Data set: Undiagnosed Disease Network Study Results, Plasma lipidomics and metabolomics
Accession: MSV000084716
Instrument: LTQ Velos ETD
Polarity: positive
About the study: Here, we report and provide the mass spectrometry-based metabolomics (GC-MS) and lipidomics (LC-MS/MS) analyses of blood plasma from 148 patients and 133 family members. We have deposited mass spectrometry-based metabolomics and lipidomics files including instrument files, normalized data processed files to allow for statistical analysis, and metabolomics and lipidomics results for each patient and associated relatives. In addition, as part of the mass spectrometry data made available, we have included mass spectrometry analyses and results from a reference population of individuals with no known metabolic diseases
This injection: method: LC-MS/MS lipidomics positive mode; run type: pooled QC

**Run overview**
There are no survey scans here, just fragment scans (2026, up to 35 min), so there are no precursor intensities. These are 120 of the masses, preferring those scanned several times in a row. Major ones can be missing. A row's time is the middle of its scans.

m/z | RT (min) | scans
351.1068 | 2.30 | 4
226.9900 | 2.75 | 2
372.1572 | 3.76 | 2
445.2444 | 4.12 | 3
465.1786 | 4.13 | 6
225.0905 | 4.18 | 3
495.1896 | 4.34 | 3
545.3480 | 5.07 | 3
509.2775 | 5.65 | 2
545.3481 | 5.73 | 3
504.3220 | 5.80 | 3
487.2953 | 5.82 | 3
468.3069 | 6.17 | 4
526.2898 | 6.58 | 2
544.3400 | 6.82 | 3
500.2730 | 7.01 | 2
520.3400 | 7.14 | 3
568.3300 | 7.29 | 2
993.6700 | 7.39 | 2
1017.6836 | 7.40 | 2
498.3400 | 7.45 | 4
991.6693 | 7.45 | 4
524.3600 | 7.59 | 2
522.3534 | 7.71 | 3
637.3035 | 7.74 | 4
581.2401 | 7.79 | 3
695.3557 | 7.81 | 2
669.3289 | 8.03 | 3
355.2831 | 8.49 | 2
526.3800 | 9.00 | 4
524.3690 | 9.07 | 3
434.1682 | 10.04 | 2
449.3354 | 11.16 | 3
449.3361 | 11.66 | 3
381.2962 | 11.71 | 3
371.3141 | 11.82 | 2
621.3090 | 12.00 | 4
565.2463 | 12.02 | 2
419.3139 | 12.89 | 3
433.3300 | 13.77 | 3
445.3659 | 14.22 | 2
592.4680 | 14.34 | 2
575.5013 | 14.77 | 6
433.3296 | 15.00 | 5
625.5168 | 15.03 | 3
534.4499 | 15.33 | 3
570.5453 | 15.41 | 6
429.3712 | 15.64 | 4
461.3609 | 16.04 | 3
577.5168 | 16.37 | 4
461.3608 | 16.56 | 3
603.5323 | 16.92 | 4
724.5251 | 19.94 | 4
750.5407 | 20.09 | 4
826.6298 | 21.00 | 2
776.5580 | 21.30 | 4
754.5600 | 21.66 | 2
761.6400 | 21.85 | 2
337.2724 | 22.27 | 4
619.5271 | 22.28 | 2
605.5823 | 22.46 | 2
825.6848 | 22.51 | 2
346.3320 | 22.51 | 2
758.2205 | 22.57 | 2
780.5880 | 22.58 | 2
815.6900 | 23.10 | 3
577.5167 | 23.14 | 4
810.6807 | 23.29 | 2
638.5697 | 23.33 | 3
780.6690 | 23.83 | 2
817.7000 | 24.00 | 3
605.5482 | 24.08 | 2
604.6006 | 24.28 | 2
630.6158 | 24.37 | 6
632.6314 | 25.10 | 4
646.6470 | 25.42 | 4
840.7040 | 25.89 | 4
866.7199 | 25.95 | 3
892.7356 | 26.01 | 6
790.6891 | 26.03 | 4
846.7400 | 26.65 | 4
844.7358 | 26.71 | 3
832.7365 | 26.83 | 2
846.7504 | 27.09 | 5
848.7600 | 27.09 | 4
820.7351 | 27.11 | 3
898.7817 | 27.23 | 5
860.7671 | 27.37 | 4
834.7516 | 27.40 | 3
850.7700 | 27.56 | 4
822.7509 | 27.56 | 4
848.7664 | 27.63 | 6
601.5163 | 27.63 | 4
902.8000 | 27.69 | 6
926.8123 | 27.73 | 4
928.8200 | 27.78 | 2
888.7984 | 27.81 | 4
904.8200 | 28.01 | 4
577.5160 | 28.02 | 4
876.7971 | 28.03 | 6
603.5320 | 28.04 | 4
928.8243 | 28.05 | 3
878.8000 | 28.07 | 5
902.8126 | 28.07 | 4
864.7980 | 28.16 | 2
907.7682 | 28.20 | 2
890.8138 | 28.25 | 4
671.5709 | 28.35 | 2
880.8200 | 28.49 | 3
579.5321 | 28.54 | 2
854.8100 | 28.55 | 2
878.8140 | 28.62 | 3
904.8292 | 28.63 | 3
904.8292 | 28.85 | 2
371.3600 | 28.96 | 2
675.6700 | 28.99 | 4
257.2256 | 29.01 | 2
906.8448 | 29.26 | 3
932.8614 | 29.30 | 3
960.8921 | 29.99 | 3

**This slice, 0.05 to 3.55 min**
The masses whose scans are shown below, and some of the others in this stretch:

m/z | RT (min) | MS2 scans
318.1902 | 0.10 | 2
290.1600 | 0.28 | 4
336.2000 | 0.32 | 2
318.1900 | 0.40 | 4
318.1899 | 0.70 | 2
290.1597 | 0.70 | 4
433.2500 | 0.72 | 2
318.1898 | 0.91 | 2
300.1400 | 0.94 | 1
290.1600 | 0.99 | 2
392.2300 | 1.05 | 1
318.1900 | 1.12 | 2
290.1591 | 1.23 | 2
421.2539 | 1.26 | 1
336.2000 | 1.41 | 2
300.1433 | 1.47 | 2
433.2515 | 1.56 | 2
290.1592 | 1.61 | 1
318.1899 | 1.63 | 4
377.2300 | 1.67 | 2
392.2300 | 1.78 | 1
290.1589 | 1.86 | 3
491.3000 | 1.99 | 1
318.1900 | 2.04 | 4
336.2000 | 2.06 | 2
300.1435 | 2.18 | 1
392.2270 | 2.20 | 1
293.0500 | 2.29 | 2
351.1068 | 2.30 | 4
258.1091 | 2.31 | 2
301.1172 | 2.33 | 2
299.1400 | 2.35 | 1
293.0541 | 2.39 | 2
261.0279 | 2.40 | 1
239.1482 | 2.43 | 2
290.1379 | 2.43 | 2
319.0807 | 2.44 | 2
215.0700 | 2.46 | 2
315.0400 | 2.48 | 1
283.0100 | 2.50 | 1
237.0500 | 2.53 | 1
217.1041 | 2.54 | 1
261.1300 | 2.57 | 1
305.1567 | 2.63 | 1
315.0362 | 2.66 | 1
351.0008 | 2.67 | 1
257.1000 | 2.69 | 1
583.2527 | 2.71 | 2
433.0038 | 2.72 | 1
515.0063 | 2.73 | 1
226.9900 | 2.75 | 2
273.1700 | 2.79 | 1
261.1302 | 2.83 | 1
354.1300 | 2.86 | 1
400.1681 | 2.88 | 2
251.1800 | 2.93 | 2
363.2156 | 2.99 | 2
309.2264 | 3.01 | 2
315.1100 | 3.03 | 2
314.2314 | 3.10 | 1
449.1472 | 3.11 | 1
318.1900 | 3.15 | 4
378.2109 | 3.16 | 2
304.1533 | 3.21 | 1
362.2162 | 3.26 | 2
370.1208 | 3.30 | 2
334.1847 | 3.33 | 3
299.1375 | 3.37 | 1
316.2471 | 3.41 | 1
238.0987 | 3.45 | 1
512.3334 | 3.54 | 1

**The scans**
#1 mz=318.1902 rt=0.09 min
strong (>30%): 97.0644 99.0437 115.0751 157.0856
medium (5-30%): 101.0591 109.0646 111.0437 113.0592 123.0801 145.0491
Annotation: Fragment formulas: 157.0856 C8H13O3+, 115.0751 C6H11O2+, 99.0437 C5H7O2+, 97.0644 C6H9O+. C15H28NO6+; most likely C15H24O6 as [M+NH4]+. No structure assigned. Confidence 0.93.

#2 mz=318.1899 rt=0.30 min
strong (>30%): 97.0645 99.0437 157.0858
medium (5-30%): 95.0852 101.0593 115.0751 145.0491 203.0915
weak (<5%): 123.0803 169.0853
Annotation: Fragment formulas: 157.0858 C8H13O3+, 99.0437 C5H7O2+. The ion is C15H28NO6+. Confidence 0.99.

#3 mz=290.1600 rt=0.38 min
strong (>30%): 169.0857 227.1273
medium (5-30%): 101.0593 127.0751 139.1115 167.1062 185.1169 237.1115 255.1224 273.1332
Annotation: Peaks explained: 273.1332 C13H21O6+, 227.1273 C12H19O4+, 169.0857 C9H13O3+, 127.0751 C7H11O2+. C13H24NO6+; most likely C13H20O6 as [M+NH4]+. No structure assigned. Confidence 0.91.
Possible structures for C13H20O6 [M+NH4]+ (probability): 6,8-dioxotridecanedioic acid, O=C(O)CCCCC(=O)CC(=O)CCCCC(=O)O 0.05; CCC1CC(=O)OC(C)CC(=O)OC(C)CC(=O)O1 0.03; CC(C)(CC(=O)CC(=O)CC(C)(C)C(=O)O)C(=O)O (in silico) 0.03; something else 0.89

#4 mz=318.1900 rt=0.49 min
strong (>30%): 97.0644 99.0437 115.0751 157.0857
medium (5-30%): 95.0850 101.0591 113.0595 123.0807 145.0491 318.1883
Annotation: The ion is C15H28NO6+. Confidence 0.99.

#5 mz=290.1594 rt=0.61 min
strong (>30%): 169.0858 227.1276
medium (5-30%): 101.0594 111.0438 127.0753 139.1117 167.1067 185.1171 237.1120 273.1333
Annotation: Fragments: 227.1276 C12H19O4+, 169.0858 C9H13O3+, 167.1067 C10H15O2+, 127.0753 C7H11O2+. C13H24NO6+; most likely C13H20O6 as [M+NH4]+. No structure assigned. Confidence 0.91.
Possible structures for C13H20O6 [M+NH4]+ (probability): 6,8-dioxotridecanedioic acid, O=C(O)CCCCC(=O)CC(=O)CCCCC(=O)O 0.05; CCC1CC(=O)OC(C)CC(=O)OC(C)CC(=O)O1 0.03; CC(C)(CC(=O)CC(=O)CC(C)(C)C(=O)O)C(=O)O (in silico) 0.03; something else 0.89

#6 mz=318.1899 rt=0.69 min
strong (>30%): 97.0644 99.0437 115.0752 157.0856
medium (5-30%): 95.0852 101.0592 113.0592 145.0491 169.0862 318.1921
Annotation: Assigned ions: 157.0856 C8H13O3+, 99.0437 C5H7O2+. C15H28NO6+; most likely C15H24O6 as [M+NH4]+. No structure assigned. Confidence 0.93.

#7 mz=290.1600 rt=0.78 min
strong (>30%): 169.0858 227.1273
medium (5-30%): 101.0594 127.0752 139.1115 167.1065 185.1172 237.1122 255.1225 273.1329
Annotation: Assigned ions: 227.1273 C12H19O4+, 185.1172 C10H17O3+, 169.0858 C9H13O3+, 127.0752 C7H11O2+. C13H24NO6+; most likely C13H20O6 as [M+NH4]+. No structure assigned. Confidence 0.91.
Possible structures for C13H20O6 [M+NH4]+ (probability): 6,8-dioxotridecanedioic acid, O=C(O)CCCCC(=O)CC(=O)CCCCC(=O)O 0.05; CCC1CC(=O)OC(C)CC(=O)OC(C)CC(=O)O1 0.03; CC(C)(CC(=O)CC(=O)CC(C)(C)C(=O)O)C(=O)O (in silico) 0.03; something else 0.89

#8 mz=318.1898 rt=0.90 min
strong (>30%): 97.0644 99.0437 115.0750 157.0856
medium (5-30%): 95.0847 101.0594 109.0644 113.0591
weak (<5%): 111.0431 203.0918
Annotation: Assigned ions: 99.0437 C5H7O2+, 97.0644 C6H9O+. C15H28NO6+; most likely C15H24O6 as [M+NH4]+. No structure assigned. Confidence 0.93.

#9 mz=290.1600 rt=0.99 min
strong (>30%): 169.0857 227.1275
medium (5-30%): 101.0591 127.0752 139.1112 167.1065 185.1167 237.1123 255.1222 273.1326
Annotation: Fragments: 227.1275 C12H19O4+, 169.0857 C9H13O3+. C13H24NO6+; most likely C13H20O6 as [M+NH4]+. No structure assigned. Confidence 0.91.
Possible structures for C13H20O6 [M+NH4]+ (probability): 6,8-dioxotridecanedioic acid, O=C(O)CCCCC(=O)CC(=O)CCCCC(=O)O 0.05; CCC1CC(=O)OC(C)CC(=O)OC(C)CC(=O)O1 0.03; CC(C)(CC(=O)CC(=O)CC(C)(C)C(=O)O)C(=O)O (in silico) 0.03; something else 0.89

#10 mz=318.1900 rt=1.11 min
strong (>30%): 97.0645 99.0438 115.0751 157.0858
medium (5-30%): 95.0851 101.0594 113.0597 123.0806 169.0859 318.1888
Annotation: Assigned ions: 157.0858 C8H13O3+, 99.0438 C5H7O2+. C15H28NO6+; most likely C15H24O6 as [M+NH4]+. No structure assigned. Confidence 0.93.

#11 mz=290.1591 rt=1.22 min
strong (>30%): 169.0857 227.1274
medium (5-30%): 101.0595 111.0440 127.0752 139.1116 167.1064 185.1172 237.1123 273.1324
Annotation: Assigned product ions: 227.1274 C12H19O4+, 169.0857 C9H13O3+, 167.1064 C10H15O2+, 127.0752 C7H11O2+. The ion is C13H24NO6+. Confidence 0.99.

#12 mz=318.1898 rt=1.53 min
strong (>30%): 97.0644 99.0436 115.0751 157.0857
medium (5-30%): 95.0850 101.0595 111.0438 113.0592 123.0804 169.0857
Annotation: Fragments: 157.0857 C8H13O3+, 115.0751 C6H11O2+, 113.0592 C6H9O2+, 101.0595 C5H9O2+, 99.0436 C5H7O2+, 97.0644 C6H9O+. C15H28NO6+; most likely C15H24O6 as [M+NH4]+. No structure assigned. Confidence 0.93.

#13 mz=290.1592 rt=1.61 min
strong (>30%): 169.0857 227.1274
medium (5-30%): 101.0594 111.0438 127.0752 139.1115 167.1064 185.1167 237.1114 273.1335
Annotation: Peaks explained: 227.1274 C12H19O4+, 185.1167 C10H17O3+, 169.0857 C9H13O3+, 167.1064 C10H15O2+, 139.1115 C9H15O+, 127.0752 C7H11O2+. C13H24NO6+; most likely C13H20O6 as [M+NH4]+. No structure assigned. Confidence 0.92.
Possible structures for C13H20O6 [M+NH4]+ (probability): 6,8-dioxotridecanedioic acid, O=C(O)CCCCC(=O)CC(=O)CCCCC(=O)O 0.05; CCC1CC(=O)OC(C)CC(=O)OC(C)CC(=O)O1 0.03; CC(C)(CC(=O)CC(=O)CC(C)(C)C(=O)O)C(=O)O (in silico) 0.03; something else 0.89

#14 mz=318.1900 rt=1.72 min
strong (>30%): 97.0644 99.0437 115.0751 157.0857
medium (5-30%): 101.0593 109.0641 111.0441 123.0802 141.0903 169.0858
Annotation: Peaks explained: 169.0858 C9H13O3+, 157.0857 C8H13O3+, 115.0751 C6H11O2+, 101.0593 C5H9O2+, 99.0437 C5H7O2+, 97.0644 C6H9O+. C15H28NO6+; most likely C15H24O6 as [M+NH4]+. No structure assigned. Confidence 0.93.

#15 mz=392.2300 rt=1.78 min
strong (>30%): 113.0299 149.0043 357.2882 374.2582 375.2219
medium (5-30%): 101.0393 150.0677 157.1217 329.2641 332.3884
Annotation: Low-mass fragments fit 157.1217 C9H17O2+.

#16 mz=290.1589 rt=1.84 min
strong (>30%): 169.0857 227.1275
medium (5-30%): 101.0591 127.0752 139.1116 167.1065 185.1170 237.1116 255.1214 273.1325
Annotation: Assigned ions: 227.1275 C12H19O4+, 169.0857 C9H13O3+, 127.0752 C7H11O2+. The ion is C13H24NO6+. Confidence 0.99.

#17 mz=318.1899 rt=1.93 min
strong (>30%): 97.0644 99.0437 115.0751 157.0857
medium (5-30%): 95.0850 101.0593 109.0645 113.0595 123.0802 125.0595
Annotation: Assigned ions: 157.0857 C8H13O3+, 115.0751 C6H11O2+, 101.0593 C5H9O2+, 99.0437 C5H7O2+, 97.0644 C6H9O+, 95.0850 C7H11+. C15H28NO6+; most likely C15H24O6 as [M+NH4]+. No structure assigned. Confidence 0.93.

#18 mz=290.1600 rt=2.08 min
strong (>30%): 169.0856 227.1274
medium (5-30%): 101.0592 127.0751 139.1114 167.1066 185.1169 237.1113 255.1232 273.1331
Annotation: Peaks explained: 273.1331 C13H21O6+, 227.1274 C12H19O4+, 185.1169 C10H17O3+, 169.0856 C9H13O3+, 167.1066 C10H15O2+, 127.0751 C7H11O2+. C13H24NO6+; most likely C13H20O6 as [M+NH4]+. No structure assigned. Confidence 0.91.
Possible structures for C13H20O6 [M+NH4]+ (probability): 6,8-dioxotridecanedioic acid, O=C(O)CCCCC(=O)CC(=O)CCCCC(=O)O 0.05; CCC1CC(=O)OC(C)CC(=O)OC(C)CC(=O)O1 0.03; CC(C)(CC(=O)CC(=O)CC(C)(C)C(=O)O)C(=O)O (in silico) 0.03; something else 0.89

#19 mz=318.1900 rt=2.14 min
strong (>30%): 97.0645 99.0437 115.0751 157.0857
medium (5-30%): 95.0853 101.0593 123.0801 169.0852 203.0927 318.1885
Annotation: Peaks explained: 157.0857 C8H13O3+, 99.0437 C5H7O2+. The ion is C15H28NO6+. Confidence 0.99.

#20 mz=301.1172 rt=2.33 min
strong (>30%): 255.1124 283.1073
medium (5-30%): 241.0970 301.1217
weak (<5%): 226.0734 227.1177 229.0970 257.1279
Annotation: C16H17N2O4+; most likely C16H16N2O4 as [M+H]+. No structure assigned. Confidence 0.86.
Possible structures for C16H16N2O4 [M+H]+ (probability): C=CC1=C(C)C(=CC2=C(C)C(=CCC(=O)O)C(=O)N2)NC1=O (in silico) 0.05; C=CC1=C(C)C(=O)NC1=CC1=C(C)C(=CCC(=O)O)C(=O)N1 (in silico) 0.05; something else 0.90

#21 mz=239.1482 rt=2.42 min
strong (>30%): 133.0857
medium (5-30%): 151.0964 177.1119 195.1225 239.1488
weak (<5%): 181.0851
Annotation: Fragments: 195.1225 C8H19O5+, 177.1119 C8H17O4+, 151.0964 C6H15O4+, 133.0857 C6H13O3+. Best structure, with high confidence: pentaethylene glycol, OCCOCCOCCOCCOCCO (C10H22O6, [M+H]+). Confidence 0.93. Likely class: Organooxygen compounds.
Possible structures for C10H22O6 [M+H]+ (probability): pentaethylene glycol, OCCOCCOCCOCCOCCO 0.93; something else 0.07

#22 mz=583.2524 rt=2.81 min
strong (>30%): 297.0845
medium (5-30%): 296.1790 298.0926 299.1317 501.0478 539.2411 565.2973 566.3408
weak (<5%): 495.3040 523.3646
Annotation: Best ion formula, uncertain: C33H35N4O6+. This scan alone may not settle the call.

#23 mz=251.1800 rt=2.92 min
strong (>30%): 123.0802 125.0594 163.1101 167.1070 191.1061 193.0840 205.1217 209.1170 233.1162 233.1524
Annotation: Not annotated.

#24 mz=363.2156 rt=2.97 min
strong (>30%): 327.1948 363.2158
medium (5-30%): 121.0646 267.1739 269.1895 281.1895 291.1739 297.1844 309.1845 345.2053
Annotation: The precursor loses H4O2 (two waters) to 327.1948. Level 2: Hydrocortisone | C21H30O5 | [M+H]+ | CC12CCC(=O)C=C1CCC1C2C(O)CC2(C)C1CCC2(O)C(=O)CO

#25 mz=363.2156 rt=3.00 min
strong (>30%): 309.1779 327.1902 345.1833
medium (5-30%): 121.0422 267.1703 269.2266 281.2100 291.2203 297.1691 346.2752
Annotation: Best ion formula, uncertain: C21H31O5+. This scan alone may not settle the call. Much of the strong signal is not assigned to this ion.

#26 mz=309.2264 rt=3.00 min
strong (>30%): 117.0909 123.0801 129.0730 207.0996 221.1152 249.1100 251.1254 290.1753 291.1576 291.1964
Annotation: Best ion formula, uncertain: C15H33O6+. This scan alone may not settle the call.

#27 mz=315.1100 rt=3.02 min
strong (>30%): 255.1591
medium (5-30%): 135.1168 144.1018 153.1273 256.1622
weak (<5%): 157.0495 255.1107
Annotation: Low-mass fragments fit 153.1273 C10H17O+, 144.1018 C7H14NO2+, 135.1168 C10H15+.

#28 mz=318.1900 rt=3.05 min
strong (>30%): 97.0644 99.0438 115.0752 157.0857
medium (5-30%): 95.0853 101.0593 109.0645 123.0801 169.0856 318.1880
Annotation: C15H28NO6+; most likely C15H24O6 as [M+NH4]+. No structure assigned. Confidence 0.93.

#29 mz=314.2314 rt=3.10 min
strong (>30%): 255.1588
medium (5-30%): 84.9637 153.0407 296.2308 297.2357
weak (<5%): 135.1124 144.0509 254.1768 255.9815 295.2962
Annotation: Mass differences fit C3H9N to 255.1588. Best ion formula, uncertain: C17H32NO4+. Confidence 0.87.

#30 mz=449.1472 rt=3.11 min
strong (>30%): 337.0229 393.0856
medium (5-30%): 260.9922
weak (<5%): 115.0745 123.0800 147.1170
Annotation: Mass differences fit C4H8 to 393.0856. Formula candidates: C20H25N4O6S+ 0.72. The first would be C20H24N4O6S as [M+H]+.

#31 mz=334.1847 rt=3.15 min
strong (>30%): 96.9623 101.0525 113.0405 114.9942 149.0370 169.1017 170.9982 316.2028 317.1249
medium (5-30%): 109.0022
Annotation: The ion is C15H28NO7+. This scan alone may not settle the call. Much of the strong signal is not assigned to this ion.

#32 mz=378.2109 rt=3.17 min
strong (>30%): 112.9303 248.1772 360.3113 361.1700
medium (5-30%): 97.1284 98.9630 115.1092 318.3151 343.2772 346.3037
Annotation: Best ion formula, uncertain: C17H32NO8+. This scan alone may not settle the call. Much of the strong signal is not assigned to this ion.

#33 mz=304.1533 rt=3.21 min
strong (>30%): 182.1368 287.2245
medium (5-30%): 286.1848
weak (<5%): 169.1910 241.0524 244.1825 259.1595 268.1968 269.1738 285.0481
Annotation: Best ion formula, uncertain: C17H22NO4+. This scan alone may not settle the call. Much of the strong signal is not assigned to this ion.

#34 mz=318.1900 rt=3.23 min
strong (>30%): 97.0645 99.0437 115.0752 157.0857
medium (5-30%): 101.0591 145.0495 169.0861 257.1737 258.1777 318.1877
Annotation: Assigned product ions: 157.0857 C8H13O3+, 115.0752 C6H11O2+, 99.0437 C5H7O2+, 97.0645 C6H9O+. The ion is C15H28NO6+. Confidence 0.99.

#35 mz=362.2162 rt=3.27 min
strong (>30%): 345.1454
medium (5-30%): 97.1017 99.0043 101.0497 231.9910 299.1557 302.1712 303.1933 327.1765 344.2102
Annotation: The ion is C17H32NO7+. This scan alone may not settle the call. Much of the strong signal is not assigned to this ion.

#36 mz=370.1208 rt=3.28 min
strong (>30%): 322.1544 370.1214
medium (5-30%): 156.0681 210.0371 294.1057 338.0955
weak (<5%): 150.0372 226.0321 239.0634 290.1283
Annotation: Assigned product ions: 338.0955 C18H16N3O2S+, 322.1544 C19H20N3O2+, 294.1057 C17H16N3S+, 210.0371 C13H8NS+. Level 4: C19H19N3O3S | [M+H]+.

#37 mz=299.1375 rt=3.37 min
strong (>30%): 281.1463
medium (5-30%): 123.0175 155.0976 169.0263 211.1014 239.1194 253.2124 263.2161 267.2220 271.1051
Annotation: Best ion formula, uncertain: C17H19N2O3+. This scan alone may not settle the call. Much of the strong signal is not assigned to this ion.

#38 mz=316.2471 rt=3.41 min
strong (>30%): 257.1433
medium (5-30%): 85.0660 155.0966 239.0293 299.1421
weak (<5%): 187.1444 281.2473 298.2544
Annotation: The ion is C17H34NO4+. This scan alone may not settle the call. Much of the strong signal is not assigned to this ion.

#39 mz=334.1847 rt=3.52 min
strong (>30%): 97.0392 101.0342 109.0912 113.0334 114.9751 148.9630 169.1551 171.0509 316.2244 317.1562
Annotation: The ion is C15H28NO7+. This scan alone may not settle the call. Much of the strong signal is not assigned to this ion.

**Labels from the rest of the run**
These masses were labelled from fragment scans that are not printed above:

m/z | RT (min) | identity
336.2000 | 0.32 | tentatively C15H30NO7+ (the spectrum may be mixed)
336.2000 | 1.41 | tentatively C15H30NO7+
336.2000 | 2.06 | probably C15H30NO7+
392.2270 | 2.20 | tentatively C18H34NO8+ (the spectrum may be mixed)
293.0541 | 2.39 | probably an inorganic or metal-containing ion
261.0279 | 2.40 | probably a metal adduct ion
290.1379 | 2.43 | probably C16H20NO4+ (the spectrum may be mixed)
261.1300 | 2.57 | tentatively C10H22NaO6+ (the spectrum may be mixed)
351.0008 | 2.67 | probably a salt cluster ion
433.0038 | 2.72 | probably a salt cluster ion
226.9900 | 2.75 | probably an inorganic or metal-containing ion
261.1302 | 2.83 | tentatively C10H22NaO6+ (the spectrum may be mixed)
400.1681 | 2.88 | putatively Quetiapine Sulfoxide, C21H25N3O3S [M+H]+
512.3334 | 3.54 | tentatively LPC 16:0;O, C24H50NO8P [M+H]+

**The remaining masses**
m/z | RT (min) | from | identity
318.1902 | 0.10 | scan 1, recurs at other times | probably C15H24O6 [M+NH4]+ (perhaps background, or a peak's tail)
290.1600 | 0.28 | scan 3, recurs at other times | probably C13H20O6 [M+NH4]+ (perhaps background, or a peak's tail)
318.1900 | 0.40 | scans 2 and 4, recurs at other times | C15H28NO6+ (perhaps background, or a peak's tail)
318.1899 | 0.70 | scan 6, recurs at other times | probably C15H24O6 [M+NH4]+ (perhaps background, or a peak's tail)
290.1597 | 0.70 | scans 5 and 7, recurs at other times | probably C13H20O6 [M+NH4]+ (perhaps background, or a peak's tail)
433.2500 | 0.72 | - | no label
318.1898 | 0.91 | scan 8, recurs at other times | probably C15H24O6 [M+NH4]+ (perhaps background, or a peak's tail)
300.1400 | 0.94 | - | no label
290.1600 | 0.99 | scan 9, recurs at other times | probably C13H20O6 [M+NH4]+ (perhaps background, or a peak's tail)
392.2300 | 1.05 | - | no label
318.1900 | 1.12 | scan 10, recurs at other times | probably C15H24O6 [M+NH4]+ (perhaps background, or a peak's tail)
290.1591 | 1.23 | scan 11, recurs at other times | C13H24NO6+ (perhaps background, or a peak's tail)
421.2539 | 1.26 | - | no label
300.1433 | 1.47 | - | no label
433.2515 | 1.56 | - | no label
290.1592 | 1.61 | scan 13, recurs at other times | probably C13H20O6 [M+NH4]+ (perhaps background, or a peak's tail)
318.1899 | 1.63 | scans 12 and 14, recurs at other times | probably C15H24O6 [M+NH4]+ (perhaps background, or a peak's tail)
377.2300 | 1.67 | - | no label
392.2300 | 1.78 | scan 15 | no label
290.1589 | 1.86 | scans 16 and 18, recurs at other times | probably C13H20O6 [M+NH4]+ (perhaps background, or a peak's tail)
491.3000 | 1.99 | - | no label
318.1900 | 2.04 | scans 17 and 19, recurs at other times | probably C15H24O6 [M+NH4]+ (perhaps background, or a peak's tail)
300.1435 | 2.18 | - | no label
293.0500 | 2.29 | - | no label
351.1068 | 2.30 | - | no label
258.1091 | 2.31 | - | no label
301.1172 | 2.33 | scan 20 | probably C16H16N2O4 [M+H]+
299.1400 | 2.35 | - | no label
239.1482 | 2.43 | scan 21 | pentaethylene glycol, C10H22O6 [M+H]+, usually a lab contaminant
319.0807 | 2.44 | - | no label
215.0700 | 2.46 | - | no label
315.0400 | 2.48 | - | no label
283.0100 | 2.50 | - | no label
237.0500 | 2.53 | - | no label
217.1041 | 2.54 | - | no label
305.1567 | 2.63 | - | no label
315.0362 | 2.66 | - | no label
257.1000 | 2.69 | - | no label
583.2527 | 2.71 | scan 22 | tentatively C33H35N4O6+
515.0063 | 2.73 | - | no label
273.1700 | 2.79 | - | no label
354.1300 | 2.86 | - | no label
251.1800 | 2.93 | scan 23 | no label
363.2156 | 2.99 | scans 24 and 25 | putatively Hydrocortisone, C21H30O5 [M+H]+
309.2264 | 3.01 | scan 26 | tentatively C15H33O6+
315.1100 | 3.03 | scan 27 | no label
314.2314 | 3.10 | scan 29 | tentatively C17H32NO4+
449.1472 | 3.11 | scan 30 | no label
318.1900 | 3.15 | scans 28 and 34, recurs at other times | probably C15H24O6 [M+NH4]+ (perhaps background, or a peak's tail)
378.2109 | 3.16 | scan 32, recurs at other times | tentatively C17H32NO8+ (the spectrum may be mixed) (perhaps background, or a peak's tail)
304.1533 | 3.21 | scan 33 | tentatively C17H22NO4+ (the spectrum may be mixed)
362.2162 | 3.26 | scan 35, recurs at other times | probably C17H32NO7+ (the spectrum may be mixed) (perhaps background, or a peak's tail)
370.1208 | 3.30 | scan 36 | probably C19H19N3O3S [M+H]+
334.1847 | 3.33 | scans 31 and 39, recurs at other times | probably C15H28NO7+ (the spectrum may be mixed) (perhaps background, or a peak's tail)
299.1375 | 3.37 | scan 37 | tentatively C17H19N2O3+ (the spectrum may be mixed)
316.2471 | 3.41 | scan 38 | probably C17H34NO4+ (the spectrum may be mixed)
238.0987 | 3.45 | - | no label